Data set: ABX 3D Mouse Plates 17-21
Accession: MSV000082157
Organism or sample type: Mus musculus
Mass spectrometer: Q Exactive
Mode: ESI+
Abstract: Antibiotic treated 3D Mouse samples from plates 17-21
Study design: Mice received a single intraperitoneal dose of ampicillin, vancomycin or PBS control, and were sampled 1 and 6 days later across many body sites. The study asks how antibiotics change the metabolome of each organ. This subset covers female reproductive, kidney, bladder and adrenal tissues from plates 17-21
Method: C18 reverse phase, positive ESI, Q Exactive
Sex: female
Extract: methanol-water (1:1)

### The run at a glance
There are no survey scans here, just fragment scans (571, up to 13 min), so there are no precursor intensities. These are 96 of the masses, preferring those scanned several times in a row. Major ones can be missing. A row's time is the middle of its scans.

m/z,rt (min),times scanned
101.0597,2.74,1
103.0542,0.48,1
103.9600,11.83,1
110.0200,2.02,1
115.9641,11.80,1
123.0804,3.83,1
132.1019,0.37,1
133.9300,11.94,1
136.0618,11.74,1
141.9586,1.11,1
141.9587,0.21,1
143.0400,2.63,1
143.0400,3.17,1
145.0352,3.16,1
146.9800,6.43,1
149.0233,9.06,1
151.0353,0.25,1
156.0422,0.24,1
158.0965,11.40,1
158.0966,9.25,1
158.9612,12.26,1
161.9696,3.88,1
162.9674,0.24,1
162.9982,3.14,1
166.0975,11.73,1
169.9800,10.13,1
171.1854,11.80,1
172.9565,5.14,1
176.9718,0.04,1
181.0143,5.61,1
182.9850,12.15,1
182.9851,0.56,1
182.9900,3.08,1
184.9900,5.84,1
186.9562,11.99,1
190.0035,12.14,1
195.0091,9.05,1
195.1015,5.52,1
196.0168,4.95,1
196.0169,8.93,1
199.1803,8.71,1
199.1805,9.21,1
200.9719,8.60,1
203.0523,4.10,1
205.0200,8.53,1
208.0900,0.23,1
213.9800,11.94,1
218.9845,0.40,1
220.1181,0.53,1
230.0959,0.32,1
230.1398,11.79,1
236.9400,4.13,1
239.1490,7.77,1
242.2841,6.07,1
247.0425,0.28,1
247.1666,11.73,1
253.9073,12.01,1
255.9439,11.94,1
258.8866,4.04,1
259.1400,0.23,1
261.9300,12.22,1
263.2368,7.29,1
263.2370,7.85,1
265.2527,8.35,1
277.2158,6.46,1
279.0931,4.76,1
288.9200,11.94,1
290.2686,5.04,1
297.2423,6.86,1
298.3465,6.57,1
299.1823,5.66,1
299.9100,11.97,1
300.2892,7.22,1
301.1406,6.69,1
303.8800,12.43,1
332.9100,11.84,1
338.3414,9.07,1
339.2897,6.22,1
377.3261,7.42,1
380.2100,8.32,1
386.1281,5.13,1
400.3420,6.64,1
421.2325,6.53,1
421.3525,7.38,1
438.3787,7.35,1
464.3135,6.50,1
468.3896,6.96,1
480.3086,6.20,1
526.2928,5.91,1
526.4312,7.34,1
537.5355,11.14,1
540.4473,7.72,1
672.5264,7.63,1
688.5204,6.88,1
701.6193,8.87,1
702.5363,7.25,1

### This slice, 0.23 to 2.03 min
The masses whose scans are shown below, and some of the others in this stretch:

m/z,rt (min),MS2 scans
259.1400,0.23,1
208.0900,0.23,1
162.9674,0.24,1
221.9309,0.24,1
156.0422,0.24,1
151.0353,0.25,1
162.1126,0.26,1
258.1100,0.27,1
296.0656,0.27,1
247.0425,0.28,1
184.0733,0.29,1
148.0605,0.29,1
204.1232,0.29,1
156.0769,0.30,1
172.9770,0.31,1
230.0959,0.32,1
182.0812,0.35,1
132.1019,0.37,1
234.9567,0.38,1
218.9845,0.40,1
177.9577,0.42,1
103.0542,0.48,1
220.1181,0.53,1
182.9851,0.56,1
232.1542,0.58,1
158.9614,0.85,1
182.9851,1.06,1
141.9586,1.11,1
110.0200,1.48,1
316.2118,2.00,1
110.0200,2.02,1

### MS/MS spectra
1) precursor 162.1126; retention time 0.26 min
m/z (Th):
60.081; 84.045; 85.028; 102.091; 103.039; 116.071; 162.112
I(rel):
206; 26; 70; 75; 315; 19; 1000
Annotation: Composition C7H16NO3+; not identified further. (p = 1.00).
Peak assignments: m/z 60.081 C3H10N+; m/z 84.045 C4H6NO+; m/z 85.028 C4H5O2+; m/z 102.091 C5H12NO+ (loss of C2H4O2); m/z 103.039 C4H7O3+ (loss of C3H9N); m/z 116.071 C5H10NO2+ (loss of C2H6O); m/z 162.112 C7H16NO3+ (precursor)

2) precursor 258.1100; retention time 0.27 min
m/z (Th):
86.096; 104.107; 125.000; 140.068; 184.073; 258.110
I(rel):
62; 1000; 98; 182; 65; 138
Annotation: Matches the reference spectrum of Glycero-3-phosphocholine. Formula C8H21NO6P, ion [M]+, structure C(C[N+](C)(C)C)OP(=O)(O)OCC(O)CO.
Peak assignments: m/z 86.096 C5H12N+; m/z 104.107 C5H14NO+; m/z 125.000 C2H6O4P+; m/z 184.073 C5H15NO4P+ (loss of C3H6O2); m/z 258.110 C8H21NO6P+ (precursor)

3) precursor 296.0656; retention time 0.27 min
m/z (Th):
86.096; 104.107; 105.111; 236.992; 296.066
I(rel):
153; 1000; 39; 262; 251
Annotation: Best structure, with high confidence: Glycero-3-phosphocholine, C[N+](C)(C)CCOP(=O)([O-])OCC(O)CO (C8H20NO6P, [M+K]+). (p = 0.95). Class: Glycerophospholipids.
Peak assignments: m/z 86.096 C5H12N+; m/z 104.107 C5H14NO+ choline; m/z 236.992 C5H11KO6P+ (loss of C3H9N); m/z 296.066 C8H20KNO6P+ (precursor)
Candidates for C8H20NO6P [M+K]+, with the chance of each: Glycero-3-phosphocholine, C[N+](C)(C)CCOP(=O)([O-])OCC(O)CO 0.95; something else 0.05

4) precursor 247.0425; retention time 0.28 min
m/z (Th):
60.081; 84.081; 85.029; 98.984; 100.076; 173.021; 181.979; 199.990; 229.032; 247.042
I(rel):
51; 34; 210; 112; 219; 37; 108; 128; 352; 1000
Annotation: Composition C7H12NaO8+; not identified further. (p = 0.91).
Peak assignments: m/z 85.029 C4H5O2+; m/z 229.032 C7H10NaO7+ (loss of H2O); m/z 247.042 C7H12NaO8+ (precursor)
Candidates for C7H12O8 [M+Na]+, with the chance of each: 2,3-dihydroxy-3-(3,4,5-trihydroxyoxolan-2-yl)propanoic acid, O=C(O)C(O)C(O)C1OC(O)C(O)C1O 0.09; O=C(O)OCC1OC(O)C(O)C(O)C1O 0.04; 2,3,4,5,6-pentahydroxy-7-oxoheptanoic acid, O=CC(O)C(O)C(O)C(O)C(O)C(=O)O 0.03; something else 0.84

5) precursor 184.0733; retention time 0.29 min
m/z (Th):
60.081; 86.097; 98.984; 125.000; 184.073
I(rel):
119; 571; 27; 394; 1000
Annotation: Putatively Phosphocholine (C5H14NO4P, [M+H]+): C(COP(=O)([O-])O)[N+](C)(C)C. Compound class: Organonitrogen compounds.
Peak assignments: m/z 60.081 C3H10N+ protonated trimethylamine; m/z 86.097 C5H12N+ (loss of H3PO4); m/z 98.984 H4O4P+ (loss of C5H11N); m/z 125.000 C2H6O4P+ (loss of C3H9N); m/z 184.073 C5H15NO4P+ (precursor)

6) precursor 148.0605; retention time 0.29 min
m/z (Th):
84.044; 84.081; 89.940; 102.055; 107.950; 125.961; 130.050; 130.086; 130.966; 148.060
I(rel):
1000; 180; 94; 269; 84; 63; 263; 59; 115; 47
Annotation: Best structure, with high confidence: glutamic acid, NC(CCC(=O)O)C(=O)O (C5H9NO4, [M+H]+). (p = 0.91).
Peak assignments: m/z 84.044 C4H6NO+ (loss of CH2O2 + H2O); m/z 102.055 C4H8NO2+ (loss of CH2O2); m/z 130.050 C5H8NO3+ (loss of H2O); m/z 148.060 C5H10NO4+ (precursor)
Candidates for C5H9NO4 [M+H]+, with the chance of each: glutamic acid, NC(CCC(=O)O)C(=O)O 0.91; something else 0.09

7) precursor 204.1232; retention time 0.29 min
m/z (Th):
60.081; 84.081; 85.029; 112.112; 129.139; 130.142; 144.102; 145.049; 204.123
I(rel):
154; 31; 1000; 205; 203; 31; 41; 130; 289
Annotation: Tentative: Acetylcarnitine (C9H18NO4, [M]+), CC(=O)OC(CC(=O)O)C[N+](C)(C)C, or a close isomer. Shorthand CAR 2:0. Class: Fatty Acyls.
Peak assignments: m/z 60.081 C3H10N+; m/z 85.029 C4H5O2+; m/z 144.102 C7H14NO2+ (loss of C2H4O2); m/z 145.049 C6H9O4+ (loss of C3H9N); m/z 204.123 C9H18NO4+ (precursor)

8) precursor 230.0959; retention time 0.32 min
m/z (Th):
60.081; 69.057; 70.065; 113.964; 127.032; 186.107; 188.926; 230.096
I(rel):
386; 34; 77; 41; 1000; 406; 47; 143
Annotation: Composition C9H16N3O2S+; not identified further. (p = 1.00). Class: Carboxylic acids and derivatives.
Peak assignments: m/z 60.081 C3H10N+; m/z 70.065 C4H8N+; m/z 113.964 C3NO2S+; m/z 127.032 C5H7N2S+; m/z 186.107 C8H16N3S+ (loss of CO2); m/z 230.096 C9H16N3O2S+ (precursor)

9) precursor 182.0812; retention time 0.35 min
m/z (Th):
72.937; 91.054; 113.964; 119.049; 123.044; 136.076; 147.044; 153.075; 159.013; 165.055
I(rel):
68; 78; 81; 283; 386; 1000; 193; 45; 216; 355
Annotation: Neutral formula C9H11NO3 ([M+H]+); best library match Tyrosine, SMILES NC(Cc1ccc(O)cc1)C(=O)O.
Peak assignments: m/z 91.054 C7H7+ (loss of C2H5NO3); m/z 119.049 C8H7O+ (loss of CH5NO2); m/z 123.044 C7H7O2+ (loss of C2H5NO); m/z 136.076 C8H10NO+ (loss of CH2O2); m/z 147.044 C9H7O2+ (loss of H2O + NH3); m/z 165.055 C9H9O3+ (loss of NH3)

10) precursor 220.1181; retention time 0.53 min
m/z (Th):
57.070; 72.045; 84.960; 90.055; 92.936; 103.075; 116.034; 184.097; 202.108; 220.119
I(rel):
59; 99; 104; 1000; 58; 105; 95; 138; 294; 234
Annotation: [M+H]+, C9H17NO5, CC(C)(CO)C(O)C(=O)NCCC(=O)O, pantothenic acid [level 2].
Peak assignments: m/z 72.045 C3H6NO+; m/z 90.055 C3H8NO2+; m/z 103.075 C5H11O2+; m/z 116.034 C4H6NO3+; m/z 184.097 C9H14NO3+ (loss of 2 H2O); m/z 202.108 C9H16NO4+ (loss of H2O); m/z 220.119 C9H18NO5+ (precursor)

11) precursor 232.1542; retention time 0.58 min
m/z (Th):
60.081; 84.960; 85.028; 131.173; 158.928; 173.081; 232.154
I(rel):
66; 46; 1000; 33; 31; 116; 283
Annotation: Fragments are those of a acylcarnitine. Mass fits CAR 4:0, C11H21NO4, as [M+H]+. The spectrum gives chain length, not branching or attachment site.
Peak assignments: m/z 60.081 C3H10N+; m/z 85.028 C4H5O2+; m/z 173.081 C8H13O4+ (loss of C3H9N); m/z 232.154 C11H22NO4+ (precursor)

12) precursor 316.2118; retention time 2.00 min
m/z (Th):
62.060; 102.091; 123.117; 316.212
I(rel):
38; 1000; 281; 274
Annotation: C16H30NO5+; most likely C16H29NO5 as [M+H]+. No structure assigned. (p = 0.95). Class: Fatty Acyls.
Peak assignments: m/z 102.091 C5H12NO+; m/z 123.117 C9H15+; m/z 316.212 C16H30NO5+ (precursor)
Candidates for C16H29NO5 [M+H]+, with the chance of each: COC(=O)CCC(=O)OCCN1C(C)(C)CC(O)CC1(C)C 0.10; CC1(C)CC(OC(=O)CCCC(=O)O)CC(C)(C)N1CCO (in silico) 0.04; COC(=O)CCC(=O)OC1CC(C)(C)N(CCO)C(C)(C)C1 (in silico) 0.04; something else 0.82

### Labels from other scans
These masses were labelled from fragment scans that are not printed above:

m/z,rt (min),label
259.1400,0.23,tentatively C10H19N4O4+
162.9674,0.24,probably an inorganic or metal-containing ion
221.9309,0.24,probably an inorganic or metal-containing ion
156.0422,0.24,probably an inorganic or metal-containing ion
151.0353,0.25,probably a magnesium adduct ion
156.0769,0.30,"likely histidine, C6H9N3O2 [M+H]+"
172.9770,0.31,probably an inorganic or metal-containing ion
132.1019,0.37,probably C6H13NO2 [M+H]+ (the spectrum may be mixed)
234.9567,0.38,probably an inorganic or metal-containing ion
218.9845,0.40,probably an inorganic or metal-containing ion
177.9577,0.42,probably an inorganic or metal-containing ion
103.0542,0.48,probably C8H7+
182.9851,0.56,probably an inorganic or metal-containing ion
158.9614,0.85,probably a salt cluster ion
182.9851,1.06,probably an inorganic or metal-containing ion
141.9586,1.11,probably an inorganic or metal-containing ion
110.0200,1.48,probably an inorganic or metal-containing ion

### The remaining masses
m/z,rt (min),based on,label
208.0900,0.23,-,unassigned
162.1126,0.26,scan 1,C7H16NO3+
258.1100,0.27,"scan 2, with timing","putatively Glycero-3-phosphocholine, C8H21NO6P [M]+, though it may just be [M+H]+ of the molecule that gives 296.0656 (Glycero-3-phosphocholine)"
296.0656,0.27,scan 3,"Glycero-3-phosphocholine, C8H20NO6P [M+K]+"
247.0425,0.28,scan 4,C7H12NaO8+
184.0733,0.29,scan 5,"putatively Phosphocholine, C5H14NO4P [M+H]+"
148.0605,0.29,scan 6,"glutamic acid, C5H9NO4 [M+H]+"
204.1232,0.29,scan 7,"tentatively Acetylcarnitine or an isomer, C9H18NO4 [M]+"
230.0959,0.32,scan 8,C9H16N3O2S+
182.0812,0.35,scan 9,"putatively Tyrosine, C9H11NO3 [M+H]+"
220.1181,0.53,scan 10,"putatively pantothenic acid, C9H17NO5 [M+H]+"
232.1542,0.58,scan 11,"CAR 4:0, C11H21NO4 [M+H]+"
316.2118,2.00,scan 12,probably C16H29NO5 [M+H]+
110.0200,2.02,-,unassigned